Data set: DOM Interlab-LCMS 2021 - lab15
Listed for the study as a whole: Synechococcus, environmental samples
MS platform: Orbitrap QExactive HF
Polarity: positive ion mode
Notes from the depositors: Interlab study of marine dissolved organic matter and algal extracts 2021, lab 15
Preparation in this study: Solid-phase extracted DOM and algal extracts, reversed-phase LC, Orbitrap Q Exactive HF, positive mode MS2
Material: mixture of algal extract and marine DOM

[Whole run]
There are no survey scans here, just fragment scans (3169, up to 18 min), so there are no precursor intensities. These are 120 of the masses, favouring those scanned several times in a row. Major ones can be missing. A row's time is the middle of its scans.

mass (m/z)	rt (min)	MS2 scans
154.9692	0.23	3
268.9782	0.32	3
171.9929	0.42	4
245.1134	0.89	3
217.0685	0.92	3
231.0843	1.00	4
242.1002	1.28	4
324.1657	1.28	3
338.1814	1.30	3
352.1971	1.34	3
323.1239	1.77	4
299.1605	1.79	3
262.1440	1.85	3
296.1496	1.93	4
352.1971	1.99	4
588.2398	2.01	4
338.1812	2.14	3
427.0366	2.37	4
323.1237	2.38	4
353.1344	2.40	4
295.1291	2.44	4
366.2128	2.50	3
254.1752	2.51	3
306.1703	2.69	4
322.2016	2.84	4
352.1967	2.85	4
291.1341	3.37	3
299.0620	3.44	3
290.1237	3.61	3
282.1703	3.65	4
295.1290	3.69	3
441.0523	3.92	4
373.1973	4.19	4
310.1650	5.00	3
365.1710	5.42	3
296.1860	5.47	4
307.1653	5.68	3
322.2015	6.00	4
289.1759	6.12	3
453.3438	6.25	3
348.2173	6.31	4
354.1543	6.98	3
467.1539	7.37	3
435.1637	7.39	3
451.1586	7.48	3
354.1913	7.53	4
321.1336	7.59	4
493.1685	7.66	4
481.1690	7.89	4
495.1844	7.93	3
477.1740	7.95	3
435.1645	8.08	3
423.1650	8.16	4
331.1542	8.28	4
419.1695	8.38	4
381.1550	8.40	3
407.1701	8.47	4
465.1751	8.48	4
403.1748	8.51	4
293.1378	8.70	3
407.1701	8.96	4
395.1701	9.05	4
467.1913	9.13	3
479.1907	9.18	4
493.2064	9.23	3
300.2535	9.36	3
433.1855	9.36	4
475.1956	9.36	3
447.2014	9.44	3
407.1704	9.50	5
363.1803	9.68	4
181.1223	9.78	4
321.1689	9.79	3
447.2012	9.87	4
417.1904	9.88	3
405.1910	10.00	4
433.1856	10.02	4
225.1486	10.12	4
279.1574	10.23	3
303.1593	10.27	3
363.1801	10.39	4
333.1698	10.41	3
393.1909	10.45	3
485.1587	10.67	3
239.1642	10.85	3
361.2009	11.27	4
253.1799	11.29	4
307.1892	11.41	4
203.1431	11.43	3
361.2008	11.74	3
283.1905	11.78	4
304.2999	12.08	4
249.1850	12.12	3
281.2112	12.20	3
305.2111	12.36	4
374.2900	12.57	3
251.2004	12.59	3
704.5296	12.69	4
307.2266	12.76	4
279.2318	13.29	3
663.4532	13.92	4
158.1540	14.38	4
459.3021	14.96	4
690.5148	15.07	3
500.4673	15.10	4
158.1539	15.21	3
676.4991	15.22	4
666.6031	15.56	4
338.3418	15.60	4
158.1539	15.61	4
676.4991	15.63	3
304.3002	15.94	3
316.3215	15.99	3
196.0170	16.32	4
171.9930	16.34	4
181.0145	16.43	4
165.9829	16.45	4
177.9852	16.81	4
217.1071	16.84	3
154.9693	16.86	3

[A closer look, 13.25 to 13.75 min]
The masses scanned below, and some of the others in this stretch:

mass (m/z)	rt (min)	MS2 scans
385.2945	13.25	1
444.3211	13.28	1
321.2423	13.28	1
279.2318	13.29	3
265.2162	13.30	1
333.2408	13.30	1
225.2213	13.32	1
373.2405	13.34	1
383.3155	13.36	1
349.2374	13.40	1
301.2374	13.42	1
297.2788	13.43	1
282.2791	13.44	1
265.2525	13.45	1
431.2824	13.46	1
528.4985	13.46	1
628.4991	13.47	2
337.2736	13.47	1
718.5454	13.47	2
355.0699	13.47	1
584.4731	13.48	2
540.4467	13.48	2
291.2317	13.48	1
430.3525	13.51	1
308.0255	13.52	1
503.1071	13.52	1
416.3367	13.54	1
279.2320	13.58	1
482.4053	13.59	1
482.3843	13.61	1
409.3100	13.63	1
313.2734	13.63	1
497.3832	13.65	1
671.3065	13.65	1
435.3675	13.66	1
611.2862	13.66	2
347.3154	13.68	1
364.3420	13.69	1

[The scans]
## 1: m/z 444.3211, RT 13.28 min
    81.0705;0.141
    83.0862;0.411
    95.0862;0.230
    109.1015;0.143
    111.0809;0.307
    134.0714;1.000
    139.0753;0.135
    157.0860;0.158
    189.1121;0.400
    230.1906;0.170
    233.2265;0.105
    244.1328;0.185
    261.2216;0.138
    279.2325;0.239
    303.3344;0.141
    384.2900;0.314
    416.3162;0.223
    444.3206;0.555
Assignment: Low-mass fragments fit 157.0860 C8H13O3+, 134.0714 C7H8N3+, 111.0809 C7H11O+, 109.1015 C8H13+, 95.0862 C7H11+, 83.0862 C6H11+, 81.0705 C6H9+.

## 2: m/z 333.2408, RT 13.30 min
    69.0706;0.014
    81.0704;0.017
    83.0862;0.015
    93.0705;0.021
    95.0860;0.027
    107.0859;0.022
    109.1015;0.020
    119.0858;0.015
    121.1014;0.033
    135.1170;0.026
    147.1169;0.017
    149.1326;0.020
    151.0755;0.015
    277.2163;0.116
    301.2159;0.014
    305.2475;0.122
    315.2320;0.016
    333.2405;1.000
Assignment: Ion formula probably C19H34NaO3+. Another ion of the same compound would help confirm this.
Annotated peaks:
- 333.2405: C19H34NaO3+ (precursor)
- 277.2163: C18H29O2+
- 151.0755: C9H11O2+
- 149.1326: C11H17+
- 147.1169: C11H15+
- 135.1170: C10H15+
- 121.1014: C9H13+
- 119.0858: C9H11+
- 109.1015: C8H13+
- 107.0859: C8H11+
- 95.0860: C7H11+
- 93.0705: C7H9+
- 83.0862: C6H11+
- 81.0704: C6H9+
- 69.0706: C5H9+

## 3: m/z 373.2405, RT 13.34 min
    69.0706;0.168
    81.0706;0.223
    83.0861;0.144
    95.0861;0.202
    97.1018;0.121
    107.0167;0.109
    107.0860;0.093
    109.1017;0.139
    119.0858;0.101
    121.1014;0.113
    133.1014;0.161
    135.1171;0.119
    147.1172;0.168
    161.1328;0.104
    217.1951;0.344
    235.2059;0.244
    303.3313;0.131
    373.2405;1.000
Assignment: Low-mass fragments fit 161.1328 C12H17+, 147.1172 C11H15+, 135.1171 C10H15+, 133.1014 C10H13+, 121.1014 C9H13+, 119.0858 C9H11+, 109.1017 C8H13+, 107.0860 C8H11+, 97.1018 C7H13+, 95.0861 C7H11+, 83.0861 C6H11+.

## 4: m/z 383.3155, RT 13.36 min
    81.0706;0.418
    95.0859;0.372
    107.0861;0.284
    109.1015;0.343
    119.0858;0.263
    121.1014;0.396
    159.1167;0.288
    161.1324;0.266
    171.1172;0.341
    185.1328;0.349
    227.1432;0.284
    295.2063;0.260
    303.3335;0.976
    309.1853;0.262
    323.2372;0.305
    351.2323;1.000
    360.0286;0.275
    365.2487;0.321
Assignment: Ion formula probably C23H43O4+.

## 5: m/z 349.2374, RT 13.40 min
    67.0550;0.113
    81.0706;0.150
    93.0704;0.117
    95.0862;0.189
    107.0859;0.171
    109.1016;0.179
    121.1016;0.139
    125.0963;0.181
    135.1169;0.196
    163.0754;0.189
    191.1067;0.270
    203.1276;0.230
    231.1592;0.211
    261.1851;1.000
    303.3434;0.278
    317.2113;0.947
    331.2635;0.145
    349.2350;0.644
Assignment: Losses from the precursor: CH4O to 317.2113. Candidate ion formulas, none certain: C21H33O4+, score 0.77. If right, neutral C21H32O4, [M+H]+. Assuming C21H33O4+: peaks explained: 317.2113 C20H29O3+, 261.1851 C17H25O2+, 231.1592 C12H23O4+, 203.1276 C10H19O4+, 191.1067 C12H15O2+, 163.0754 C10H11O2+, 135.1169 C10H15+, 125.0963 C8H13O+, 121.1016 C9H13+, 109.1016 C8H13+, 107.0859 C8H11+, 95.0862 C7H11+, 93.0704 C7H9+, 81.0706 C6H9+, 67.0550 C5H7+.

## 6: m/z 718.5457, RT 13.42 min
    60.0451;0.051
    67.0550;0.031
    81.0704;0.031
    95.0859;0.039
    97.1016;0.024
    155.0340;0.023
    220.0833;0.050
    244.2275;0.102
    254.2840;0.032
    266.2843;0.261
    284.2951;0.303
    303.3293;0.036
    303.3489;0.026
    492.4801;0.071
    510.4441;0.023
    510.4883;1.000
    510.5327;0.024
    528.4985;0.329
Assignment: C39H76NO10+; most likely C39H75NO10 as [M+H]+. No structure assigned. Class: Sphingolipids.
Ranked candidates for C39H75NO10 [M+H]+:
- 16% CCCCCCCCCCCCCCCC(O)C(COC1OC(C(=O)OC)C(O)C(O)C1O)NC(=O)C(O)CCCCCCCCCCCC
- 84% not listed
Annotated peaks:
- 528.4985: C32H66NO4+
- 510.4883: C32H64NO3+
- 492.4801: C32H62NO2+
- 284.2951: C18H38NO+
- 266.2843: C18H36N+
- 244.2275: C14H30NO2+
- 60.0451: C2H6NO+

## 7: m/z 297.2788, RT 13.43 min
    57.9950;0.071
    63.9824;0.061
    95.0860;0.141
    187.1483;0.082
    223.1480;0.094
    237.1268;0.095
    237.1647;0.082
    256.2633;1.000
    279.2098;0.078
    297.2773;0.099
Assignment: Ion formula probably C19H37O2+.

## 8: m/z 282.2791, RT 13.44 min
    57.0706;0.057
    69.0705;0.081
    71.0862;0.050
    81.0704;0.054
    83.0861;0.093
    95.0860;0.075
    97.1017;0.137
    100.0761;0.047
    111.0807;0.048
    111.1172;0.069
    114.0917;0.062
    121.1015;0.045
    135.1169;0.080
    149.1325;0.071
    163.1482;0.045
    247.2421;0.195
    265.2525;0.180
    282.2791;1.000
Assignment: A weak lead: FA 18:1 amide, C18H35NO, [M+H]+.
Annotated peaks:
- 282.2791: C18H36NO+ (precursor)
- 265.2525: C18H33O+ (NH3 lost)
- 247.2421: C18H31+ (H2O + NH3 lost)
- 149.1325: C11H17+
- 135.1169: C10H15+
- 121.1015: C9H13+
- 114.0917: C6H12NO+
- 111.1172: C8H15+
- 111.0807: C7H11O+
- 100.0761: C5H10NO+
- 97.1017: C7H13+
- 95.0860: C7H11+
- 83.0861: C6H11+
- 81.0704: C6H9+
- 71.0862: C5H11+
- 69.0705: C5H9+
- 57.0706: C4H9+

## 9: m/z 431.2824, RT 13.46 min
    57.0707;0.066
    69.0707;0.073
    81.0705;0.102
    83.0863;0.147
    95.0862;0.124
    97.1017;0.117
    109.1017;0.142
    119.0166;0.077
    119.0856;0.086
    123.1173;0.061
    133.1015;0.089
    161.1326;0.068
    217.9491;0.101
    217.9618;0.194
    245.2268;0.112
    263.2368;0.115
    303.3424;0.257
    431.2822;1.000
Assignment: Low-mass fragments fit 161.1326 C12H17+, 133.1015 C10H13+, 123.1173 C9H15+, 119.0856 C9H11+, 109.1017 C8H13+, 97.1017 C7H13+, 95.0862 C7H11+, 81.0705 C6H9+.

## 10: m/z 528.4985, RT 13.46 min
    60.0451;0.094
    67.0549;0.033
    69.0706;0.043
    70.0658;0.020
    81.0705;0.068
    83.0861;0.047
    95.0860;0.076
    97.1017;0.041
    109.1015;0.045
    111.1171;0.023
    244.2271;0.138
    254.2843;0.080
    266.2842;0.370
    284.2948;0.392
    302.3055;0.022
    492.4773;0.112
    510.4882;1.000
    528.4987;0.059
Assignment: Composition C32H66NO4+; not identified further. Class: Sphingolipids.
Annotated peaks:
- 528.4987: C32H66NO4+ (precursor)
- 510.4882: C32H64NO3+ (H2O lost)
- 492.4773: C32H62NO2+ (2 H2O lost)
- 284.2948: C18H38NO+
- 266.2842: C18H36N+
- 254.2843: C17H36N+
- 244.2271: C14H30NO2+
- 109.1015: C8H13+
- 97.1017: C7H13+
- 95.0860: C7H11+
- 83.0861: C6H11+
- 81.0705: C6H9+
- 69.0706: C5H9+
- 60.0451: C2H6NO+

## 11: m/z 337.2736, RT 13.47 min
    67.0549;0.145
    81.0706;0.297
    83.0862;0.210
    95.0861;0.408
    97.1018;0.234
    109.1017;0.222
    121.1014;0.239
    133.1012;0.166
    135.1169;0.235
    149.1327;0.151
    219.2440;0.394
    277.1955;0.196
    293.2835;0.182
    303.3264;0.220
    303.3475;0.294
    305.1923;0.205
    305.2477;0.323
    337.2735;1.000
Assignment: Composition C21H37O3+; not identified further.
Ranked candidates for C21H36O3 [M+H]+:
- 24% Pregnanetriol, CC(O)C1(O)CCC2C3CCC4CC(O)CCC4(C)C3CCC21C
- 7% COC1(OC)CCC2(C)C(CCC3C4CCC(O)C4(C)CCC32)C1
- 5% COC1(OC)CCC2(C)C(CCC3C2CCC2(C)CCCC32O)C1
- 64% not listed
Annotated peaks:
- 337.2735: C21H37O3+ (precursor)
- 305.2477: C20H33O2+ (CH4O lost)
- 149.1327: C11H17+
- 135.1169: C10H15+
- 133.1012: C10H13+
- 121.1014: C9H13+
- 109.1017: C8H13+
- 97.1018: C7H13+
- 95.0861: C7H11+
- 83.0862: C6H11+
- 81.0706: C6H9+
- 67.0549: C5H7+

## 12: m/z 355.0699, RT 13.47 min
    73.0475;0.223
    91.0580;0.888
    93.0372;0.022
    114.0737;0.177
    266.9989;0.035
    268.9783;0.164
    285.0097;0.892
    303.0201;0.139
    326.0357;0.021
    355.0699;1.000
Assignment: Likely siloxane background ion.

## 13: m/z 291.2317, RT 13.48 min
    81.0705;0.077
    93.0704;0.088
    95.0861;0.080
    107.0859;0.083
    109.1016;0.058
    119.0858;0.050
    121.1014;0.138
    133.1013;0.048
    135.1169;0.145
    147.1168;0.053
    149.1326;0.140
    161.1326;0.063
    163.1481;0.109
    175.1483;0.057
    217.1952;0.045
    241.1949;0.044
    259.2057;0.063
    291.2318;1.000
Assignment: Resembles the [M+H-H2O]+ spectrum of FA 18:3;O (m/z 277.2162); the precursor differs by +CH2. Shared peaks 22, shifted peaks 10. Ion formula C19H31O2+. Likely change: one more CH2 (methylated form or homolog). Treat the relationship as a lead only.
Annotated peaks:
- 291.2318: C19H31O2+ (precursor)
- 259.2057: C18H27O+ (CH4O lost)
- 241.1949: C18H25+
- 217.1952: C16H25+ (C3H6O2 lost)
- 175.1483: C13H19+
- 163.1481: C12H19+
- 161.1326: C12H17+
- 149.1326: C11H17+
- 147.1168: C11H15+
- 135.1169: C10H15+
- 133.1013: C10H13+
- 121.1014: C9H13+
- 119.0858: C9H11+
- 109.1016: C8H13+
- 107.0859: C8H11+
- 95.0861: C7H11+
- 93.0704: C7H9+
- 81.0705: C6H9+

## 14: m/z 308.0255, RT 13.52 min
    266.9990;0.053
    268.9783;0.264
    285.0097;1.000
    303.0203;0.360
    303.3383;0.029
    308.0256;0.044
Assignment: Likely siloxane background ion.

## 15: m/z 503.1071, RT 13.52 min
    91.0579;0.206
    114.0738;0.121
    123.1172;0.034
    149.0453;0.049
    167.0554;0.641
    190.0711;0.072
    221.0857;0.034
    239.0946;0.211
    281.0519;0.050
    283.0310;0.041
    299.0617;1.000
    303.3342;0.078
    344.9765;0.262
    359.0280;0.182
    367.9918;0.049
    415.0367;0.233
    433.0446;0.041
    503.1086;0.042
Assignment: Likely siloxane background ion.

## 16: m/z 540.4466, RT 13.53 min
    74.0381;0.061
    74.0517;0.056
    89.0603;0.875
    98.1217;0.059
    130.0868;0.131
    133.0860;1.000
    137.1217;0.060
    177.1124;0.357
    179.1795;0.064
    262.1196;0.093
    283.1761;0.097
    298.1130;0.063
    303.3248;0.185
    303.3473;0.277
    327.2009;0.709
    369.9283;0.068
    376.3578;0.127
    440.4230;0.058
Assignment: [M+NH4]+ of C28H58O8; a weak lead is CCCCCCCCCCCCCCOCCOCCOCCOCCOCCOCCOCCO or something close to it. Class: Organooxygen compounds.
Annotated peaks:
- 376.3578: C25H46NO+
- 283.1761: C12H27O7+
- 179.1795: C13H23+

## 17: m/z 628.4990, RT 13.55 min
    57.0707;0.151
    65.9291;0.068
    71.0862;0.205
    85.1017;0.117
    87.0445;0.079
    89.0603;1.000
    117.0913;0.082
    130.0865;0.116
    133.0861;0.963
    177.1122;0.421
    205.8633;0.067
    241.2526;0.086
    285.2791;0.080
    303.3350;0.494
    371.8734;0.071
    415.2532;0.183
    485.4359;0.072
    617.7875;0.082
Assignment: C32H70NO10+; most likely C32H66O10 as [M+NH4]+. No structure assigned. Class: Organooxygen compounds.
Ranked candidates for C32H66O10 [M+NH4]+:
- 50% CCCCCCCCCCCCCCOCCOCCOCCOCCOCCOCCOCCOCCOCCO
- 50% not listed
Annotated peaks:
- 285.2791: C18H37O2+
- 241.2526: C16H33O+
- 177.1122: C8H17O4+
- 133.0861: C6H13O3+
- 117.0913: C6H13O2+
- 89.0603: C4H9O2+
- 87.0445: C4H7O2+
- 85.1017: C6H13+
- 71.0862: C5H11+
- 57.0707: C4H9+

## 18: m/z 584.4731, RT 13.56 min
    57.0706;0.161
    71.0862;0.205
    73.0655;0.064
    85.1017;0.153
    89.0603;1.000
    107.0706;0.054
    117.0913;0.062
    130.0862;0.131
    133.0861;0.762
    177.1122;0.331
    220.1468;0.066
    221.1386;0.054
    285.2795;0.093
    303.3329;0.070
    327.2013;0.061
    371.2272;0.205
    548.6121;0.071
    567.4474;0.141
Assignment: Composition C30H66NO9+; not identified further. Class: Organooxygen compounds.
Annotated peaks:
- 567.4474: C30H63O9+ (NH3 lost)
- 327.2013: C14H31O8+
- 285.2795: C18H37O2+
- 221.1386: C10H21O5+
- 177.1122: C8H17O4+
- 133.0861: C6H13O3+
- 117.0913: C6H13O2+
- 107.0706: C4H11O3+
- 89.0603: C4H9O2+
- 85.1017: C6H13+
- 73.0655: C4H9O+
- 71.0862: C5H11+
- 57.0706: C4H9+

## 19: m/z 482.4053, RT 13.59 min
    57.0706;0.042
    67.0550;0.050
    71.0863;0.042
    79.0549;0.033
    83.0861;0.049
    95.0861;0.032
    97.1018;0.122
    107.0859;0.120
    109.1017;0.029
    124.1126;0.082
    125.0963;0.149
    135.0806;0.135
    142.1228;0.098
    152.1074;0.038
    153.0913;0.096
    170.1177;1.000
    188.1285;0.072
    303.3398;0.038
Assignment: Ion formula probably C25H56NO7+. This spectrum alone may not be enough to confirm it.
Annotated peaks:
- 188.1285: C9H18NO3+
- 170.1177: C9H16NO2+
- 153.0913: C9H13O2+
- 135.0806: C9H11O+
- 125.0963: C8H13O+
- 107.0859: C8H11+
- 97.1018: C7H13+
- 83.0861: C6H11+
- 71.0863: C5H11+
- 67.0550: C5H7+
- 57.0706: C4H9+

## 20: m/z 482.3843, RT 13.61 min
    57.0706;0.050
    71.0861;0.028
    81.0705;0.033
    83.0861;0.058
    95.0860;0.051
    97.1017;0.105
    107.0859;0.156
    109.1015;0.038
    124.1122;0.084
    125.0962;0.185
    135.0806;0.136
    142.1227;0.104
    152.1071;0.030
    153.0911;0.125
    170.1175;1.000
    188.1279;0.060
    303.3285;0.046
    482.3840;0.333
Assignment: Candidate ion formulas, none certain: C28H52NO5+, score 0.88. Assuming C28H52NO5+: peaks explained: 188.1279 C9H18NO3+, 170.1175 C9H16NO2+, 153.0911 C9H13O2+, 142.1227 C8H16NO+, 135.0806 C9H11O+, 125.0962 C8H13O+, 124.1122 C8H14N+, 107.0859 C8H11+, 97.1017 C7H13+, 95.0860 C7H11+, 83.0861 C6H11+, 57.0706 C4H9+.

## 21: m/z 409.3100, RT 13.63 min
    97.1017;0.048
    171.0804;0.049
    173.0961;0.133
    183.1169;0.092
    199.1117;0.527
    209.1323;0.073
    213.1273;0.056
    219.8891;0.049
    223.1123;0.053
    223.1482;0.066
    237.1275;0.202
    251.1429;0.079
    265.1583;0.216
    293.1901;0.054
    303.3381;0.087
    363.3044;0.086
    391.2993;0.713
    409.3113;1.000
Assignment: Composition C28H41O2+; not identified further.
Annotated peaks:
- 409.3113: C28H41O2+ (precursor)
- 293.1901: C21H25O+
- 251.1429: C18H19O+
- 237.1275: C17H17O+
- 223.1482: C17H19+
- 223.1123: C16H15O+
- 213.1273: C15H17O+
- 209.1323: C16H17+
- 199.1117: C14H15O+
- 183.1169: C14H15+
- 173.0961: C12H13O+
- 171.0804: C12H11O+
- 97.1017: C7H13+

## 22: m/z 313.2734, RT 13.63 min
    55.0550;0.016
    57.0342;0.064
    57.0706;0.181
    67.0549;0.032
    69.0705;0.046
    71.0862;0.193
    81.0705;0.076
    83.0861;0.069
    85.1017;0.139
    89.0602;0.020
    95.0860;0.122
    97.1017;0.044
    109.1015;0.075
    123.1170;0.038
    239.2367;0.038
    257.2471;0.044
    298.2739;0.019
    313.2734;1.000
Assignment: Likely the lipid MG 16:0 (C19H38O4, [M+H-H2O]+).
Annotated peaks:
- 313.2734: C19H37O3+ (precursor)
- 239.2367: C16H31O+ (C3H6O2 lost)
- 123.1170: C9H15+
- 109.1015: C8H13+
- 97.1017: C7H13+
- 95.0860: C7H11+
- 85.1017: C6H13+
- 83.0861: C6H11+
- 81.0705: C6H9+
- 71.0862: C5H11+
- 69.0705: C5H9+
- 67.0549: C5H7+
- 57.0706: C4H9+
- 57.0342: C3H5O+
- 55.0550: C4H7+

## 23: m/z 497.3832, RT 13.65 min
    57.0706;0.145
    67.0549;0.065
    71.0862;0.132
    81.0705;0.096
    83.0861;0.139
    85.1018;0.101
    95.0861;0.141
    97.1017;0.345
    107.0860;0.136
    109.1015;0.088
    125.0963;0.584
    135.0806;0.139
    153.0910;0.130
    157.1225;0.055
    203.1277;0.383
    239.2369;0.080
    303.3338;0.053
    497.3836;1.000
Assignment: Ion formula probably C29H53O6+.
Annotated peaks:
- 497.3836: C29H53O6+ (precursor)
- 239.2369: C16H31O+
- 203.1277: C10H19O4+
- 157.1225: C9H17O2+
- 153.0910: C9H13O2+
- 135.0806: C9H11O+
- 125.0963: C8H13O+
- 109.1015: C8H13+
- 107.0860: C8H11+
- 97.1017: C7H13+
- 95.0861: C7H11+
- 85.1018: C6H13+
- 83.0861: C6H11+
- 81.0705: C6H9+
- 71.0862: C5H11+
- 67.0549: C5H7+
- 57.0706: C4H9+

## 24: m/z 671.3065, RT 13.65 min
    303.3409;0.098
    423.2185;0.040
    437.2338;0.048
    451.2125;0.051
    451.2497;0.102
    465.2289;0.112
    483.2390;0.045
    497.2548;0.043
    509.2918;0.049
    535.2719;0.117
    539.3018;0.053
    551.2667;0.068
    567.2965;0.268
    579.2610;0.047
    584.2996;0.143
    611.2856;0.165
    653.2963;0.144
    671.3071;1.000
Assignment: Formula C36H46O12 ([M+H]+), rings plus double bonds: 14. No structure assigned.
Annotated peaks:
- 671.3071: C36H47O12+ (precursor)
- 653.2963: C36H45O11+ (H2O lost)
- 611.2856: C34H43O10+ (C2H4O2 lost)
- 584.2996: C33H44O9+•
- 579.2610: C33H39O9+ (C3H8O3 lost)
- 567.2965: C33H43O8+
- 551.2667: C32H39O8+
- 539.3018: C32H43O7+
- 535.2719: C32H39O7+
- 509.2918: C31H41O6+
- 497.2548: C29H37O7+
- 483.2390: C28H35O7+
- 465.2289: C28H33O6+
- 451.2497: C28H35O5+
- 451.2125: C27H31O6+
- 437.2338: C27H33O5+
- 423.2185: C26H31O5+

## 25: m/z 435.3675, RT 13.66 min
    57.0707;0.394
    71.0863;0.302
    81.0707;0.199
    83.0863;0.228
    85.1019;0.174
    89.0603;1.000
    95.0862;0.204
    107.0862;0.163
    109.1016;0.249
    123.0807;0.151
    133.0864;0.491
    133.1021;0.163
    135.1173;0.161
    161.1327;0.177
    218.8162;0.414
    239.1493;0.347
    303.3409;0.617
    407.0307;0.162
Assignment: C24H51O6+; most likely C24H50O6 as [M+H]+. No structure assigned. This scan alone may not settle the call.
Ranked candidates for C24H50O6 [M+H]+:
- 33% CCCCCCCCCCCCCCOCCOCCOCCOCCOCCO
- 5% CCCCCCCCCCOCCOCCOCCOCCOCCOCCCC
- 62% not listed
Annotated peaks:
- 239.1493: C10H23O6+
- 161.1327: C12H17+
- 135.1173: C10H15+
- 133.1021: C10H13+
- 123.0807: C8H11O+
- 109.1016: C8H13+
- 107.0862: C8H11+
- 95.0862: C7H11+
- 85.1019: C6H13+
- 83.0863: C6H11+
- 81.0707: C6H9+
- 71.0863: C5H11+
- 57.0707: C4H9+

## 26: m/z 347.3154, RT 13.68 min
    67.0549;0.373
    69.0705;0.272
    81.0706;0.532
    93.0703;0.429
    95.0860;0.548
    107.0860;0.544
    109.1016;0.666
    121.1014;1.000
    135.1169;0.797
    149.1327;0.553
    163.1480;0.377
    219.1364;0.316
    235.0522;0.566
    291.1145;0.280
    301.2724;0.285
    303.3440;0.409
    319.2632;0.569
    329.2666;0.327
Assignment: Ion formula probably C20H43O4+. This spectrum alone may not be enough to confirm it.
Annotated peaks:
- 163.1480: C12H19+
- 149.1327: C11H17+
- 135.1169: C10H15+
- 121.1014: C9H13+
- 109.1016: C8H13+
- 107.0860: C8H11+
- 95.0860: C7H11+
- 93.0703: C7H9+
- 81.0706: C6H9+
- 69.0705: C5H9+
- 67.0549: C5H7+

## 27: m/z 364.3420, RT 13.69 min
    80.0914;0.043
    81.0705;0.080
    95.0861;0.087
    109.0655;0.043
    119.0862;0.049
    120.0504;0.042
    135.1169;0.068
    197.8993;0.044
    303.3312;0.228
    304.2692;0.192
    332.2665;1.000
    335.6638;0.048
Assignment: Low-mass fragments fit 135.1169 C10H15+, 95.0861 C7H11+, 81.0705 C6H9+.

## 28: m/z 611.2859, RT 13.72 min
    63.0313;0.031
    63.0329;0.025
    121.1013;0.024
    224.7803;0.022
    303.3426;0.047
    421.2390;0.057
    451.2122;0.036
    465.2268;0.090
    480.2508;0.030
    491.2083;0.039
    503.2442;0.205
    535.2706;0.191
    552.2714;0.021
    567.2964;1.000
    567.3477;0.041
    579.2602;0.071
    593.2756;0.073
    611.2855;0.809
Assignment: C35H39N4O6+; most likely C35H38N4O6 as [M+H]+. No structure assigned. Class: Tetrapyrroles and derivatives.
Ranked candidates for C35H38N4O6 [M+H]+:
- 19% CCC1c2cc3[nH]c4c(c3C)C(=O)C(C(=O)O)c4c3nc(cc4[nH]c(cc(n2)C1C)c(C(C)=O)c4C)C(C)C3CCC(=O)OC
- 4% CCC1c2cc3[nH]c4c(c3C)C(=O)C(C(=O)OC)c4c3nc(cc4[nH]c(cc(n2)C1C)c(C(C)=O)c4C)C(C)C3CCC(=O)O
- 77% not listed
Annotated peaks:
- 611.2855: C35H39N4O6+ (precursor)
- 593.2756: C35H37N4O5+ (H2O lost)
- 579.2602: C34H35N4O5+ (CH4O lost)
- 567.2964: C34H39N4O4+ (CO2 lost)
- 535.2706: C33H35N4O3+ (C2H4O3 lost)

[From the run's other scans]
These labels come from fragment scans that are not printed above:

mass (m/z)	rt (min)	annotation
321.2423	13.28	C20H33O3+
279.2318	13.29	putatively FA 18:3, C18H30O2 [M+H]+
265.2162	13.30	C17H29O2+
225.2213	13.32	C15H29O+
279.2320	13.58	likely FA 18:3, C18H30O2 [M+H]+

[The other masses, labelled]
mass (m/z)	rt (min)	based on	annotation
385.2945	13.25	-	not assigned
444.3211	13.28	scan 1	not assigned
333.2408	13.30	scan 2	tentatively C19H34NaO3+
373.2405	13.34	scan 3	not assigned
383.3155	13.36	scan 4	tentatively C23H43O4+
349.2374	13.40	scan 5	not assigned
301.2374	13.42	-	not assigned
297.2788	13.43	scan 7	tentatively C19H37O2+
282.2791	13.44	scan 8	tentatively FA 18:1 amide, C18H35NO [M+H]+, usually a lab contaminant
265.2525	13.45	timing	probably [M+H-NH3]+ of the molecule that gives 282.2791 (tentatively FA 18:1 amide), usually a lab contaminant
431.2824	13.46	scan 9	not assigned
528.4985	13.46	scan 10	C32H66NO4+
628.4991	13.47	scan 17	probably C32H66O10 [M+NH4]+
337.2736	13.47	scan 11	C21H37O3+
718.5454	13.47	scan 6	probably C39H75NO10 [M+H]+
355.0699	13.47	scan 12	probably a siloxane background ion
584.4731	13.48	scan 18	C30H66NO9+
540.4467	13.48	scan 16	tentatively CCCCCCCCCCCCCCOCCOCCOCCOCCOCCOCCOCCO or an isomer, C28H58O8 [M+NH4]+, usually a lab contaminant
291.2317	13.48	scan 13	C19H31O2+
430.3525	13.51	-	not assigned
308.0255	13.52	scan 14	probably a siloxane background ion
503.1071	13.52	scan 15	probably a siloxane background ion
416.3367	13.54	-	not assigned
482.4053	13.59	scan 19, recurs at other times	tentatively C25H56NO7+ (perhaps background, or a peak's tail)
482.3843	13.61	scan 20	not assigned
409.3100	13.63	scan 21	C28H41O2+
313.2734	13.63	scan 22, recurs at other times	likely MG 16:0, C19H38O4 [M+H-H2O]+ (perhaps background, or a peak's tail)
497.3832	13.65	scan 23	tentatively C29H53O6+
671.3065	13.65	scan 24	probably C36H46O12 [M+H]+
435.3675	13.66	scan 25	probably C24H50O6 [M+H]+
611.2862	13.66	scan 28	probably C35H38N4O6 [M+H]+
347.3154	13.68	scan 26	tentatively C20H43O4+
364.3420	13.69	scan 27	not assigned

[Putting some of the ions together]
- At 13.44 min, 2 masses probably come from one molecule, tentatively FA 18:1 amide (C18H35NO), usually a lab contaminant: 282.2791 [M+H]+ and 265.2525 [M+H-NH3]+.